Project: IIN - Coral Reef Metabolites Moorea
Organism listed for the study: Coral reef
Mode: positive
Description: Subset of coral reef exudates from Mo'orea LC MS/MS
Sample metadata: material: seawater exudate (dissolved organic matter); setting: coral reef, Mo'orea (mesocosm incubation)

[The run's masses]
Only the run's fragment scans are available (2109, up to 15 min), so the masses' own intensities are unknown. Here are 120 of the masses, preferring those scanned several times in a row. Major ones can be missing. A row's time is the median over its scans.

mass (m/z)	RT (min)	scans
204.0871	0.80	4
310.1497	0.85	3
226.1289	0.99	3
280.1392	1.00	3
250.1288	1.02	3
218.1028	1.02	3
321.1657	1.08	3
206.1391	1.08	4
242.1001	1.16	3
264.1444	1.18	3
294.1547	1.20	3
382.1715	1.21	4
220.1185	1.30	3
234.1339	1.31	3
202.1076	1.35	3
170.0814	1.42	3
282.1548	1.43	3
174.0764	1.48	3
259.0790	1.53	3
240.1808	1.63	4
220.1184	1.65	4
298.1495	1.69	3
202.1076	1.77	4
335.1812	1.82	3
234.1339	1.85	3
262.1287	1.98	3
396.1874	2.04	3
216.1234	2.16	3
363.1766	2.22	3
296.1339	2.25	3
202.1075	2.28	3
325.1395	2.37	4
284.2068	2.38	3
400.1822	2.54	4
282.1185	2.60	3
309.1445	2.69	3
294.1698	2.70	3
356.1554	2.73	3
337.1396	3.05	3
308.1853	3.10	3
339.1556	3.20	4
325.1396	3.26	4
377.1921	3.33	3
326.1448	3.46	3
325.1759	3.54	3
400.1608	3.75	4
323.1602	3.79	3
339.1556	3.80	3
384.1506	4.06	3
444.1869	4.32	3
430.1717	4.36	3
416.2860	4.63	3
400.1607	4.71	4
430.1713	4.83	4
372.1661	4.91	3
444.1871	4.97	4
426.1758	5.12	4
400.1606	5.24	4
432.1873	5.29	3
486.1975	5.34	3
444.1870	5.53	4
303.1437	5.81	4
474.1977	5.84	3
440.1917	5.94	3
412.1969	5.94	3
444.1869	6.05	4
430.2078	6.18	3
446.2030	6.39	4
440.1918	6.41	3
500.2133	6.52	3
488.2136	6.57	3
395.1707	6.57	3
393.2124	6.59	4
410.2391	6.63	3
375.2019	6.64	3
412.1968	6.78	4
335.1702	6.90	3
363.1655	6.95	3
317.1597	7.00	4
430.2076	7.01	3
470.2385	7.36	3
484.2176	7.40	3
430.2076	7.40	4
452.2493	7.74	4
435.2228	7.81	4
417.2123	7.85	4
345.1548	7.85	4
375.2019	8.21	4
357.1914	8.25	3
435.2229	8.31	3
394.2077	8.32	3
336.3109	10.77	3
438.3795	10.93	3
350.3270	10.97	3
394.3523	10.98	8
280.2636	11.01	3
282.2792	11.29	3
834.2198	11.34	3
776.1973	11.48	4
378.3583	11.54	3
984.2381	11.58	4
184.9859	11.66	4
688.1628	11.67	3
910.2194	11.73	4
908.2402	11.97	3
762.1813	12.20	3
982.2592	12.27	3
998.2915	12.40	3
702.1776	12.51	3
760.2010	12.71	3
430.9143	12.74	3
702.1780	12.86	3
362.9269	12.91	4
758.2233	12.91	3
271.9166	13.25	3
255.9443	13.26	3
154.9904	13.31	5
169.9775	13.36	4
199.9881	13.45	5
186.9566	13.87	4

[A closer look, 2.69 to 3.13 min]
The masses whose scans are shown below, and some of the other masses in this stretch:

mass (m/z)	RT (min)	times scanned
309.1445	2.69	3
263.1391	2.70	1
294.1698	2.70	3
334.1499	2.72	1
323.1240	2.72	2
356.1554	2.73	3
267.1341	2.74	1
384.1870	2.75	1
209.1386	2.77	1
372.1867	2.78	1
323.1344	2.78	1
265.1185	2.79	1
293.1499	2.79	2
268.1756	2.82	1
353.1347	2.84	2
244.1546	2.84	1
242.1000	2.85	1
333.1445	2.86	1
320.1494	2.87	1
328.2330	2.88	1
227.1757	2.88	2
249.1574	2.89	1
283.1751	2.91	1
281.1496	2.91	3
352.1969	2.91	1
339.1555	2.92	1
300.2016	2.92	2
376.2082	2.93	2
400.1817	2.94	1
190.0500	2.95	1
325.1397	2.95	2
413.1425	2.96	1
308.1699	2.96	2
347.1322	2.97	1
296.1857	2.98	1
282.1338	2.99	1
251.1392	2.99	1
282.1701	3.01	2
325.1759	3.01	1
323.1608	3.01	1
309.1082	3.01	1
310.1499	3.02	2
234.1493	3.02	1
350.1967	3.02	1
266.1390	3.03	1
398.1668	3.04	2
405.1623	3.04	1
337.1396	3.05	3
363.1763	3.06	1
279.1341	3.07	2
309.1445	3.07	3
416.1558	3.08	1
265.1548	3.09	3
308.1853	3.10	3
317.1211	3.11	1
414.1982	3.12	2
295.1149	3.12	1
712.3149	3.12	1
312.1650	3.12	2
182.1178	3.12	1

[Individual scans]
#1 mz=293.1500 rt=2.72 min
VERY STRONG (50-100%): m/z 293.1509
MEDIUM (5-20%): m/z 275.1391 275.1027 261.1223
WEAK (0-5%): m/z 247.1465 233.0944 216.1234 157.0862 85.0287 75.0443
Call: Ion C15H21N2O4+, likely [M+H]+ of C15H20N2O4; structure open. (p = 0.83).
Peak formulas, by exact mass: 75.0443 = C3H7O2+ | 85.0287 = C4H5O2+ | 157.0862 = C8H13O3+ | 216.1234 = C10H18NO4+ (C5H3N lost) | 275.1391 = C15H19N2O3+ (H2O lost) | 293.1509 = C15H21N2O4+ precursor

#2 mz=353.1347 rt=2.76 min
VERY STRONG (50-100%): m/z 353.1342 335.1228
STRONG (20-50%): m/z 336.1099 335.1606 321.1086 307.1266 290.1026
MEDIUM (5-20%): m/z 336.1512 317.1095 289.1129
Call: Tentative composition C16H21N2O7+. (p = 0.53).
Peak formulas, by exact mass: 290.1026 = C15H16NO5+ (CH5NO2 lost) | 321.1086 = C15H17N2O6+ (CH4O lost) | 335.1228 = C16H19N2O6+ (H2O lost) | 353.1342 = C16H21N2O7+ precursor

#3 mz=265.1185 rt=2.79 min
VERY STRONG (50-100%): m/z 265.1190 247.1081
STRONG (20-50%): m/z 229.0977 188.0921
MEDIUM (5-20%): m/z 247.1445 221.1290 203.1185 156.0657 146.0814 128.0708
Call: Composition C13H17N2O4+; not identified further. (p = 0.99).
Peak formulas, by exact mass: 128.0708 = C6H10NO2+ | 146.0814 = C6H12NO3+ | 156.0657 = C7H10NO3+ | 188.0921 = C8H14NO4+ (C5H3N lost) | 203.1185 = C12H15N2O+ (CH2O3 lost) | 221.1290 = C12H17N2O2+ (CO2 lost) | 229.0977 = C13H13N2O2+ (2 H2O lost) | 247.1081 = C13H15N2O3+ (H2O lost) | 265.1190 = C13H17N2O4+ precursor

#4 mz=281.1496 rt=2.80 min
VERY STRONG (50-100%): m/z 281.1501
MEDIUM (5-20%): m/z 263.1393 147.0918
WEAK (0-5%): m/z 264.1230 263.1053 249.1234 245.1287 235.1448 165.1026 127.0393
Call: Composition C14H21N2O4+; not identified further. (p = 0.94).
Peak formulas, by exact mass: 127.0393 = C6H7O3+ | 147.0918 = C9H11N2+ | 165.1026 = C9H13N2O+ | 235.1448 = C13H19N2O2+ (CH2O2 lost) | 245.1287 = C14H17N2O2+ (2 H2O lost) | 249.1234 = C13H17N2O3+ (CH4O lost) | 263.1393 = C14H19N2O3+ (H2O lost) | 264.1230 = C14H18NO4+ (NH3 lost) | 281.1501 = C14H21N2O4+ precursor

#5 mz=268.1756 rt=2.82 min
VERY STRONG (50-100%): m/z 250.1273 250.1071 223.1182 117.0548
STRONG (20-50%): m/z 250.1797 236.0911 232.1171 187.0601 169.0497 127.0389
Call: Tentative composition C11H26NO6+. A better scan would help confirm this.

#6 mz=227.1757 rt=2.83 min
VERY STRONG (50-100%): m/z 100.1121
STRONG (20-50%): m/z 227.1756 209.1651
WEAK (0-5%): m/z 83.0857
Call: Composition C12H23N2O2+; not identified further. (p = 1.00).
Peak formulas, by exact mass: 83.0857 = C6H11+ | 100.1121 = C6H14N+ | 209.1651 = C12H21N2O+ (H2O lost) | 227.1756 = C12H23N2O2+ precursor

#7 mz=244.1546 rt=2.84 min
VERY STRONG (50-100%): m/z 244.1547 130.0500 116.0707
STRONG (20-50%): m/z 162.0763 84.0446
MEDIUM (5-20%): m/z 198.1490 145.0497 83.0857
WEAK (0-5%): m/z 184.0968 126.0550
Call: Composition C12H22NO4+; not identified further. (p = 1.00). Likely class: Carboxylic acids and derivatives.
Peak formulas, by exact mass: 83.0857 = C6H11+ | 84.0446 = C4H6NO+ | 116.0707 = C5H10NO2+ | 126.0550 = C6H8NO2+ | 130.0500 = C5H8NO3+ | 145.0497 = C6H9O4+ (C6H13N lost) | 162.0763 = C6H12NO4+ (C6H10 lost) | 198.1490 = C11H20NO2+ (CH2O2 lost) | 244.1547 = C12H22NO4+ precursor

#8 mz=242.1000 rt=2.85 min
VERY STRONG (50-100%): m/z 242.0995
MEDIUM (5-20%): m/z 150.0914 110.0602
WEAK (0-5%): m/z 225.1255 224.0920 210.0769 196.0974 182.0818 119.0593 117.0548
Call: Tentative composition C9H17NNaO5+. A better scan would help confirm this. (p = 0.71).
Peak formulas, by exact mass: 110.0602 = C6H8NO+ | 117.0548 = C5H9O3+ | 150.0914 = C9H12NO+ | 182.0818 = C9H12NO3+ | 242.0995 = C9H17NNaO5+ precursor

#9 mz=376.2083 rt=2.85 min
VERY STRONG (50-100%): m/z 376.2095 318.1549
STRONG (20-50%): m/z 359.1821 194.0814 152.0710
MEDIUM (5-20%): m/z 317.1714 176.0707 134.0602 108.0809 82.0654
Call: Level 4: C16H30N3O7+.
Peak formulas, by exact mass: 82.0654 = C5H8N+ | 108.0809 = C7H10N+ | 134.0602 = C8H8NO+ | 152.0710 = C8H10NO2+ | 176.0707 = C10H10NO2+ | 194.0814 = C10H12NO3+ | 317.1714 = C14H25N2O6+ (C2H5NO lost) | 318.1549 = C14H24NO7+ (C2H6N2 lost) | 359.1821 = C16H27N2O7+ (NH3 lost) | 376.2095 = C16H30N3O7+ precursor

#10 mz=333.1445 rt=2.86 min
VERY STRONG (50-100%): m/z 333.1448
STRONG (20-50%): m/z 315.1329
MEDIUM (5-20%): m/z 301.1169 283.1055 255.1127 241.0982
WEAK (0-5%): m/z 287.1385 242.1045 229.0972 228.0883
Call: Ion C17H21N2O5+, likely [M+H]+ of C17H20N2O5; structure open.

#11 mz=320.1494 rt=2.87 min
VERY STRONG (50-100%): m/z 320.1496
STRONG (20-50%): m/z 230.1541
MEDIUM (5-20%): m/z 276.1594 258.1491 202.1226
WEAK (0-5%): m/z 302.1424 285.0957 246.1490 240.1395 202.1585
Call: Ion C17H22NO5+, likely [M+H]+ of C17H21NO5; structure open. (p = 0.86).
Peak formulas, by exact mass: 202.1226 = C13H16NO+ | 202.1585 = C14H20N+ | 230.1541 = C15H20NO+ (C2H2O4 lost) | 246.1490 = C15H20NO2+ (C2H2O3 lost) | 258.1491 = C16H20NO2+ (CH2O3 lost) | 276.1594 = C16H22NO3+ (CO2 lost) | 320.1496 = C17H22NO5+ precursor

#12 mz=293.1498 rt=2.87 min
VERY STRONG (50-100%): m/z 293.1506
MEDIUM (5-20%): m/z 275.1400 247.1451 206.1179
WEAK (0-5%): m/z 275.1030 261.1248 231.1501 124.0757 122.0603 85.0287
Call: Composition C15H21N2O4+; not identified further. (p = 0.99).
Peak formulas, by exact mass: 85.0287 = C4H5O2+ | 122.0603 = C7H8NO+ | 124.0757 = C7H10NO+ | 206.1179 = C12H16NO2+ (C3H5NO2 lost) | 231.1501 = C14H19N2O+ (CH2O3 lost) | 247.1451 = C14H19N2O2+ (CH2O2 lost) | 275.1400 = C15H19N2O3+ (H2O lost) | 293.1506 = C15H21N2O4+ precursor

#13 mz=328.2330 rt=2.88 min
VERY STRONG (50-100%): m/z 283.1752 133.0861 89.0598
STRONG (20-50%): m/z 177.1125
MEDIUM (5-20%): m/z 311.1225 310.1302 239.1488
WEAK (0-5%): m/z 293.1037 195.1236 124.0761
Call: Ion C14H34NO7+, likely [M+NH4]+ of C14H30O7; structure open. (p = 0.96). Likely class: Organooxygen compounds.
Peak formulas, by exact mass: 89.0598 = C4H9O2+ | 133.0861 = C6H13O3+ | 177.1125 = C8H17O4+ | 195.1236 = C8H19O5+ | 239.1488 = C10H23O6+ (C4H11NO lost) | 283.1752 = C12H27O7+ (C2H7N lost)

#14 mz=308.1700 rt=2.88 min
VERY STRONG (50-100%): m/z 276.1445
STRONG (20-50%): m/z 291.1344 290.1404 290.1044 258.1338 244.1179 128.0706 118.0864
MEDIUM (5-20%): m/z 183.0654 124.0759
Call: Tentative formulas, best first: C13H26NO7+ 0.09. Losses from the precursor: CH4O to 276.1445. Fragments with one fitting formula: 128.0706 C6H10NO2+, 124.0759 C7H10NO+, 118.0864 C5H12NO2+.

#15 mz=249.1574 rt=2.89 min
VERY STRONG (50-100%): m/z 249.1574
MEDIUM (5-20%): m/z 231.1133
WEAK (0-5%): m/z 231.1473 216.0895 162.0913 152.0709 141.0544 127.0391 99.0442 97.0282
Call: Composition C12H22N2NaO2+; not identified further. Another ion of the same compound would help confirm this.

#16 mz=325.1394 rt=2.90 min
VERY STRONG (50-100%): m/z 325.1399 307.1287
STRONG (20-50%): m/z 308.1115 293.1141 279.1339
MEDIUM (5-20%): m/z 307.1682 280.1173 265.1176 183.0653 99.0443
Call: Composition C15H21N2O6+; not identified further. (p = 0.99).
Peak formulas, by exact mass: 99.0443 = C5H7O2+ | 183.0653 = C9H11O4+ | 265.1176 = C13H17N2O4+ (C2H4O2 lost) | 279.1339 = C14H19N2O4+ (CH2O2 lost) | 280.1173 = C14H18NO5+ (CH3NO lost) | 293.1141 = C14H17N2O5+ (CH4O lost) | 307.1287 = C15H19N2O5+ (H2O lost) | 325.1399 = C15H21N2O6+ precursor

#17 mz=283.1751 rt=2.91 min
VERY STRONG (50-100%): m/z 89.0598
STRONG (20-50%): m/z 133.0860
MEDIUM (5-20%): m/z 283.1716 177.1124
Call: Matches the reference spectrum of Hexaethylene glycol. Formula C12H26O7, ion [M+H]+, structure C(COCCOCCO)OCCOCCOCCO.
Peak formulas, by exact mass: 89.0598 = C4H9O2+ | 133.0860 = C6H13O3+ | 177.1124 = C8H17O4+

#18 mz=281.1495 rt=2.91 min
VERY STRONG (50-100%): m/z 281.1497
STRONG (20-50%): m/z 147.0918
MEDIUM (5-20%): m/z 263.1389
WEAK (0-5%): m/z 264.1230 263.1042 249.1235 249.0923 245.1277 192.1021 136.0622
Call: Composition C14H21N2O4+; not identified further. (p = 0.94).
Peak formulas, by exact mass: 147.0918 = C9H11N2+ | 192.1021 = C11H14NO2+ (C3H7NO2 lost) | 245.1277 = C14H17N2O2+ (2 H2O lost) | 249.1235 = C13H17N2O3+ (CH4O lost) | 263.1389 = C14H19N2O3+ (H2O lost) | 264.1230 = C14H18NO4+ (NH3 lost) | 281.1497 = C14H21N2O4+ precursor

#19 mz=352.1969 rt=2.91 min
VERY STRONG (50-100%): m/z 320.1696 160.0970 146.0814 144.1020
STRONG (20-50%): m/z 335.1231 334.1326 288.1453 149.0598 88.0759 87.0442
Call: Ion C15H30NO8+, likely [M+H]+ of C15H29NO8; structure open. (p = 0.95). Likely class: Organooxygen compounds.
Peak formulas, by exact mass: 87.0442 = C4H7O2+ | 88.0759 = C4H10NO+ | 144.1020 = C7H14NO2+ | 146.0814 = C6H12NO3+ | 149.0598 = C9H9O2+ | 160.0970 = C7H14NO3+ | 288.1453 = C13H22NO6+ | 320.1696 = C14H26NO7+ (CH4O lost)

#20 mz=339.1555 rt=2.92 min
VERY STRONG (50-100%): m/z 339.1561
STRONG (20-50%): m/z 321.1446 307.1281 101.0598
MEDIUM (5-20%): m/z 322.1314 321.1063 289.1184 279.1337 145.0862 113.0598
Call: Tentative composition C16H23N2O6+. (p = 0.84).
Peak formulas, by exact mass: 101.0598 = C5H9O2+ | 113.0598 = C6H9O2+ | 145.0862 = C7H13O3+ | 279.1337 = C14H19N2O4+ (C2H4O2 lost) | 289.1184 = C15H17N2O4+ | 307.1281 = C15H19N2O5+ (CH4O lost) | 321.1446 = C16H21N2O5+ (H2O lost) | 339.1561 = C16H23N2O6+ precursor

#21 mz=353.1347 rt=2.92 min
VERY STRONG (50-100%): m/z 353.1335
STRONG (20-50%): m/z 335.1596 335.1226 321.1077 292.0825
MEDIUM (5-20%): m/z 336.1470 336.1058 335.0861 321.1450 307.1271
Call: Tentative composition C16H21N2O7+. This spectrum alone may not be enough to confirm it.

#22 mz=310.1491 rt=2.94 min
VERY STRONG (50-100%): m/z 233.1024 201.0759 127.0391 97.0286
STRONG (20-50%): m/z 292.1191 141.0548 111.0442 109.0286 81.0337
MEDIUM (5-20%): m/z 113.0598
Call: Ion C12H24NO8+, likely [M+NH4]+ of C12H20O8; structure open. (p = 0.93).
Peak formulas, by exact mass: 81.0337 = C5H5O+ | 97.0286 = C5H5O2+ | 109.0286 = C6H5O2+ | 111.0442 = C6H7O2+ | 113.0598 = C6H9O2+ | 127.0391 = C6H7O3+ | 141.0548 = C7H9O3+ | 201.0759 = C9H13O5+ | 233.1024 = C10H17O6+ (C2H7NO2 lost)

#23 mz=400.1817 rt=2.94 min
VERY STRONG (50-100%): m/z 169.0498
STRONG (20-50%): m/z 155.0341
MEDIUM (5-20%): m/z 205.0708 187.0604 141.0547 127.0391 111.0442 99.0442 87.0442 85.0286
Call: Ion C15H30NO11+, likely [M+NH4]+ of C15H26O11; structure open. (p = 0.97). Likely class: Organooxygen compounds.
Peak formulas, by exact mass: 85.0286 = C4H5O2+ | 87.0442 = C4H7O2+ | 99.0442 = C5H7O2+ | 111.0442 = C6H7O2+ | 127.0391 = C6H7O3+ | 141.0547 = C7H9O3+ | 155.0341 = C7H7O4+ | 169.0498 = C8H9O4+ | 187.0604 = C8H11O5+ | 205.0708 = C8H13O6+

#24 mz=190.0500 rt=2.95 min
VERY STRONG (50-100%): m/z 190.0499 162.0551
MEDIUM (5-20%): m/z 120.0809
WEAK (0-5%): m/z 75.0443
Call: [M+H]+ of C10H7NO3; best candidate, uncertain: Kynurenic acid, O=C(O)c1cc(=O)c2ccccc2[nH]1. (p = 0.61).
Peak formulas, by exact mass: 162.0551 = C9H8NO2+ (CO lost) | 190.0499 = C10H8NO3+ precursor
Structure candidates for C10H7NO3 [M+H]+, most likely first: Kynurenic acid, O=C(O)c1cc(=O)c2ccccc2[nH]1 (0.61) | 8-hydroxy-2-quinolinecarboxylic acid, O=C(O)c1ccc2cccc(O)c2n1 (0.05) | something else (0.34)

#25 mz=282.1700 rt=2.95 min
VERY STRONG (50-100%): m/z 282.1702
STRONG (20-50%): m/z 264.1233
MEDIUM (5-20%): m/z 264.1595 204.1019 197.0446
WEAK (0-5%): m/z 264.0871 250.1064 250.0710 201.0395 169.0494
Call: Ion C15H24NO4+, likely [M+H]+ of C15H23NO4; structure open.

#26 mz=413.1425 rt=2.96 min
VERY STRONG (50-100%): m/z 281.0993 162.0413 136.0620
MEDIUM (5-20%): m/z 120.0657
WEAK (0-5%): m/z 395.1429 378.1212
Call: Formula C15H20N6O8, ion [M+H]+. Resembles N6-Threonylcarbamoyladenosine (CC(O)C(NC(=O)Nc1ncnc2c1ncn2C1OC(CO)C(O)C1O)C(=O)O) but not peak for peak; possibly an isomer. Belongs to Nucleosides, nucleotides, and analogues / Purine nucleosides.
Peak formulas, by exact mass: 120.0657 = C4H10NO3+ | 136.0620 = C5H6N5+ | 162.0413 = C6H4N5O+ | 281.0993 = C10H13N6O4+

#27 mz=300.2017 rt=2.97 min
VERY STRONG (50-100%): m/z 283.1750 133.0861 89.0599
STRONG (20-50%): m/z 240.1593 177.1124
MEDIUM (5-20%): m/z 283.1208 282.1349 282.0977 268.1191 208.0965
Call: Comes out with scan 17, and the two masses fit one molecule, C12H26O7, as [M+H]+ there and [M+NH4]+ here. The ion is then C12H30NO7+.
Peak formulas, by exact mass: 89.0599 = C4H9O2+ | 133.0861 = C6H13O3+ | 283.1750 = C12H27O7+ (NH3 lost)

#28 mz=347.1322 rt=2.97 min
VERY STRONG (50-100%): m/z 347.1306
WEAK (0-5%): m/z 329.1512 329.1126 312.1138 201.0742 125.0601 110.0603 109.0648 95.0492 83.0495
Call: Losses from the precursor: C6H10O4 to 201.0742. Fragments with one fitting formula: 125.0601 C7H9O2+, 110.0603 C6H8NO+, 109.0648 C7H9O+, 95.0492 C6H7O+, 83.0495 C5H7O+.

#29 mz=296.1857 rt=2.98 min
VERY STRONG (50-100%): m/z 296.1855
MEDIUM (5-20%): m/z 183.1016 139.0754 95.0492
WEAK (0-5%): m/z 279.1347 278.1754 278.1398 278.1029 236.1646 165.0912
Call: Tentative composition C16H26NO4+. (p = 0.80).
Peak formulas, by exact mass: 95.0492 = C6H7O+ | 139.0754 = C8H11O2+ | 165.0912 = C10H13O2+ | 183.1016 = C10H15O3+ | 236.1646 = C14H22NO2+ (C2H4O2 lost) | 278.1754 = C16H24NO3+ (H2O lost) | 296.1855 = C16H26NO4+ precursor

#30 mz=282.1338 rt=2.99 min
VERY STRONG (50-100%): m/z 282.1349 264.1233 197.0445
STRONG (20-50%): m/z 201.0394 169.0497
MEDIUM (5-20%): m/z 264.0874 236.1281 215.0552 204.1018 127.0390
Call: Composition C14H20NO5+; not identified further. (p = 1.00).
Peak formulas, by exact mass: 127.0390 = C6H7O3+ | 169.0497 = C8H9O4+ | 197.0445 = C9H9O5+ (C5H11N lost) | 204.1018 = C12H14NO2+ (C2H6O3 lost) | 236.1281 = C13H18NO3+ (CH2O2 lost) | 264.1233 = C14H18NO4+ (H2O lost) | 282.1349 = C14H20NO5+ precursor

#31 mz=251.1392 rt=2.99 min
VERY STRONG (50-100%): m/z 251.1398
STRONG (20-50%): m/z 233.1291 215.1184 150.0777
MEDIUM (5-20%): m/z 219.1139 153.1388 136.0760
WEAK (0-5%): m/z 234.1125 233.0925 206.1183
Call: Ion C13H19N2O3+, likely [M+H]+ of C13H18N2O3; structure open. (p = 0.71).
Peak formulas, by exact mass: 136.0760 = C8H10NO+ | 153.1388 = C9H17N2+ (C4H2O3 lost) | 206.1183 = C12H16NO2+ (CH3NO lost) | 215.1184 = C13H15N2O+ (2 H2O lost) | 219.1139 = C12H15N2O2+ (CH4O lost) | 233.1291 = C13H17N2O2+ (H2O lost) | 234.1125 = C13H16NO3+ (NH3 lost) | 251.1398 = C13H19N2O3+ precursor

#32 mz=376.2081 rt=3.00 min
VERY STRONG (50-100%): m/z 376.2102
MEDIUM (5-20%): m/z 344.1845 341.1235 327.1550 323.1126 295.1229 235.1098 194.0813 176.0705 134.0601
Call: Tentative formulas, best first: C16H30N3O7+ 0.54. Assuming C16H30N3O7+: fragment formulas: 327.1550 C15H23N2O6+, 194.0813 C10H12NO3+, 176.0705 C10H10NO2+, 134.0601 C8H8NO+.

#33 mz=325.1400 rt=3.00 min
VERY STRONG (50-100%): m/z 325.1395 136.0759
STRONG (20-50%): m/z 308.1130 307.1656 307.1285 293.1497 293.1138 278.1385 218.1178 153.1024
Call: Composition C15H21N2O6+; not identified further. (p = 0.99).
Peak formulas, by exact mass: 136.0759 = C8H10NO+ | 153.1024 = C8H13N2O+ | 218.1178 = C13H16NO2+ | 293.1138 = C14H17N2O5+ (CH4O lost) | 307.1285 = C15H19N2O5+ (H2O lost) | 308.1130 = C15H18NO6+ (NH3 lost) | 325.1395 = C15H21N2O6+ precursor

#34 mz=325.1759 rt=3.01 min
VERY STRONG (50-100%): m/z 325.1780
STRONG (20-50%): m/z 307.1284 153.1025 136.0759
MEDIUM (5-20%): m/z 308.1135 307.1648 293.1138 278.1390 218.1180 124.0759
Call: Tentative composition C16H25N2O5+. (p = 0.60).
Peak formulas, by exact mass: 124.0759 = C7H10NO+ | 136.0759 = C8H10NO+ | 153.1025 = C8H13N2O+ | 218.1180 = C13H16NO2+ | 278.1390 = C15H20NO4+ (CH5NO lost) | 307.1648 = C16H23N2O4+ (H2O lost) | 325.1780 = C16H25N2O5+ precursor

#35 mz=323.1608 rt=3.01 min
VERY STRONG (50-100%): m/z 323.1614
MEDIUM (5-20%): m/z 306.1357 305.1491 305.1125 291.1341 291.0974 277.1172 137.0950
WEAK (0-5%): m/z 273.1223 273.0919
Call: Tentative composition C16H23N2O5+. A better scan would help confirm this. (p = 0.80).
Peak formulas, by exact mass: 291.1341 = C15H19N2O4+ (CH4O lost) | 305.1491 = C16H21N2O4+ (H2O lost) | 323.1614 = C16H23N2O5+ precursor

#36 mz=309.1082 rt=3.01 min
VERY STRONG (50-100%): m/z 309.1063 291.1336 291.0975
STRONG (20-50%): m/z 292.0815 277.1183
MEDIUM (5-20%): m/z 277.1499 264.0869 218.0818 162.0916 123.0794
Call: Tentative composition C14H17N2O6+. (p = 0.76).
Peak formulas, by exact mass: 162.0916 = C10H12NO+ | 218.0818 = C12H12NO3+ (C2H5NO3 lost) | 264.0869 = C13H14NO5+ (CH3NO lost) | 291.0975 = C14H15N2O5+ (H2O lost) | 292.0815 = C14H14NO6+ (NH3 lost) | 309.1063 = C14H17N2O6+ precursor

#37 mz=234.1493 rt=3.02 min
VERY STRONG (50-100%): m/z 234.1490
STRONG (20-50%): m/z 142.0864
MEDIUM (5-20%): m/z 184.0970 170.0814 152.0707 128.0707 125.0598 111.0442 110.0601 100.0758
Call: Composition C14H20NO2+; not identified further. (p = 0.97).
Peak formulas, by exact mass: 100.0758 = C5H10NO+ | 110.0601 = C6H8NO+ | 111.0442 = C6H7O2+ | 125.0598 = C7H9O2+ | 128.0707 = C6H10NO2+ | 142.0864 = C7H12NO2+ (C7H8 lost) | 152.0707 = C8H10NO2+ (C6H10 lost) | 234.1490 = C14H20NO2+ precursor

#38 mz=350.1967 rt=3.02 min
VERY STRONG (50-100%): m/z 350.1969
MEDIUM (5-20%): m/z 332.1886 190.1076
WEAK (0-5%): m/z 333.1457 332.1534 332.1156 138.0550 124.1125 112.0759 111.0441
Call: Tentative composition C19H28NO5+. A better scan would help confirm this. (p = 0.82).
Peak formulas, by exact mass: 111.0441 = C6H7O2+ | 112.0759 = C6H10NO+ | 124.1125 = C8H14N+ | 138.0550 = C7H8NO2+ | 190.1076 = C8H16NO4+ | 350.1969 = C19H28NO5+ precursor

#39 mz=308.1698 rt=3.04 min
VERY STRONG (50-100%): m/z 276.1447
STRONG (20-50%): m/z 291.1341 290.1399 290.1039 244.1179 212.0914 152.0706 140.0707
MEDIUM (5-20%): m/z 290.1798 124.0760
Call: Tentative formulas, best first: C13H26NO7+ 0.32. Fragments with one fitting formula: 152.0706 C8H10NO2+, 140.0707 C7H10NO2+, 124.0760 C7H10NO+.

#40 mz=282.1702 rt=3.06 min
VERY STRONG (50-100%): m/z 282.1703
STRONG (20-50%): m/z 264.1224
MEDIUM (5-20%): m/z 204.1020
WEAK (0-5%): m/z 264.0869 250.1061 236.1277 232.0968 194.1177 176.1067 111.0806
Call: Tentative composition C15H24NO4+.

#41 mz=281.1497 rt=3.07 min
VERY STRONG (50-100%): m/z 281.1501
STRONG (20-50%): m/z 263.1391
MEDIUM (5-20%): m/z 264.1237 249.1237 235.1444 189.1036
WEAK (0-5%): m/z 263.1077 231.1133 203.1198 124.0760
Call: Composition C14H21N2O4+; not identified further. (p = 0.99).
Peak formulas, by exact mass: 124.0760 = C7H10NO+ | 231.1133 = C13H15N2O2+ | 235.1444 = C13H19N2O2+ (CH2O2 lost) | 249.1237 = C13H17N2O3+ (CH4O lost) | 263.1391 = C14H19N2O3+ (H2O lost) | 264.1237 = C14H18NO4+ (NH3 lost) | 281.1501 = C14H21N2O4+ precursor

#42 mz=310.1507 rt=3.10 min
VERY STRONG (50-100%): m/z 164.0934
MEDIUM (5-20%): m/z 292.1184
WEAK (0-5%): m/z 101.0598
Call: Composition C13H20N5O4+; not identified further. (p = 0.99).
Peak formulas, by exact mass: 101.0598 = C5H9O2+ | 164.0934 = C7H10N5+

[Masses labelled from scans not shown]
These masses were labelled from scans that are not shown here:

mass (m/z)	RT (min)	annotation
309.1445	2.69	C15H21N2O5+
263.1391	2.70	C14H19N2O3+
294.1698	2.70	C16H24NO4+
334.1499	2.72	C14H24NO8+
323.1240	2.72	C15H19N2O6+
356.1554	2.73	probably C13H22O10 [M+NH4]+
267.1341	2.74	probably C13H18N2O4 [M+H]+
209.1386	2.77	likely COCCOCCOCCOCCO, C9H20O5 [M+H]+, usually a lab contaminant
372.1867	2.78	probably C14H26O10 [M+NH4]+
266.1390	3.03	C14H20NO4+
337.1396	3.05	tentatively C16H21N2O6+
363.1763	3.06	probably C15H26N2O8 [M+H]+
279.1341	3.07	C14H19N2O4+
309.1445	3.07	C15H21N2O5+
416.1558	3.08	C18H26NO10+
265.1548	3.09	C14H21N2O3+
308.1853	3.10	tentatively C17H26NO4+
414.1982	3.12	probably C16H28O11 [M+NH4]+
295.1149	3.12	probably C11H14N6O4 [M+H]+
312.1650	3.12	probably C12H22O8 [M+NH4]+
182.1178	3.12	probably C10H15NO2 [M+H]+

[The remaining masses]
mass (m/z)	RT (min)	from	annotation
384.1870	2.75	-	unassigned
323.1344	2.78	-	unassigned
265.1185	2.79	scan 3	C13H17N2O4+
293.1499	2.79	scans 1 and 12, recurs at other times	probably C15H20N2O4 [M+H]+ (perhaps background, or a peak's tail)
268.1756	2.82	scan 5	tentatively C11H26NO6+
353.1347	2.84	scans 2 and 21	tentatively C16H21N2O7+
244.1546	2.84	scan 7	C12H22NO4+
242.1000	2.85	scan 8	tentatively C9H17NNaO5+
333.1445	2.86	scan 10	probably C17H20N2O5 [M+H]+
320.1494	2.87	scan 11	probably C17H21NO5 [M+H]+
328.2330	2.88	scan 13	probably C14H30O7 [M+NH4]+, in a PEG-type series, so probably a contaminant
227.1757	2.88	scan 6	C12H23N2O2+
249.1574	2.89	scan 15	probably C12H22N2NaO2+
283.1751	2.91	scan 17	putatively Hexaethylene glycol, C12H26O7 [M+H]+, usually a lab contaminant
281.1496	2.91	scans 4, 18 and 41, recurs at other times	C14H21N2O4+ (perhaps background, or a peak's tail)
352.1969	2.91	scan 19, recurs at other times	probably C15H29NO8 [M+H]+ (perhaps background, or a peak's tail)
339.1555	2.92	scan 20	tentatively C16H23N2O6+
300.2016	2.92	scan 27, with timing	probably [M+NH4]+ of the molecule that gives 283.1751 (putatively Hexaethylene glycol), usually a lab contaminant
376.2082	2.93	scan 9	C16H30N3O7+
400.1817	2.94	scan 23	probably C15H26O11 [M+NH4]+
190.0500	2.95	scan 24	tentatively Kynurenic acid, C10H7NO3 [M+H]+
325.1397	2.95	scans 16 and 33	C15H21N2O6+
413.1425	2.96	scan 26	tentatively N6-Threonylcarbamoyladenosine or an isomer, C15H20N6O8 [M+H]+
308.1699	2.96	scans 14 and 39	unassigned
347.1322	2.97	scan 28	unassigned
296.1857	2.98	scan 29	tentatively C16H26NO4+
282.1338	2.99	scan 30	C14H20NO5+
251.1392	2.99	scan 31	probably C13H18N2O3 [M+H]+
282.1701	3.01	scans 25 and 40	probably C15H23NO4 [M+H]+
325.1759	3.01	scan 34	tentatively C16H25N2O5+
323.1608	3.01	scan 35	tentatively C16H23N2O5+
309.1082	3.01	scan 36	tentatively C14H17N2O6+
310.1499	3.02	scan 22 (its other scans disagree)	probably C12H20O8 [M+NH4]+
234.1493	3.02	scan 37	C14H20NO2+
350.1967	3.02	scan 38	tentatively C19H28NO5+
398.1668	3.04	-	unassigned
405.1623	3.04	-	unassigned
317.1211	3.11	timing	probably [M+Na]+ of the molecule that gives 312.1650 (C12H22O8)
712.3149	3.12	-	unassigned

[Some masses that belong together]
- At 2.91 min, 2 masses probably come from one molecule, putatively Hexaethylene glycol (C12H26O7), usually a lab contaminant: 283.1751 [M+H]+ and 300.2016 [M+NH4]+.
- At 3.12 min, 2 masses probably come from one molecule, C12H22O8: 312.1650 [M+NH4]+ and 317.1211 [M+Na]+.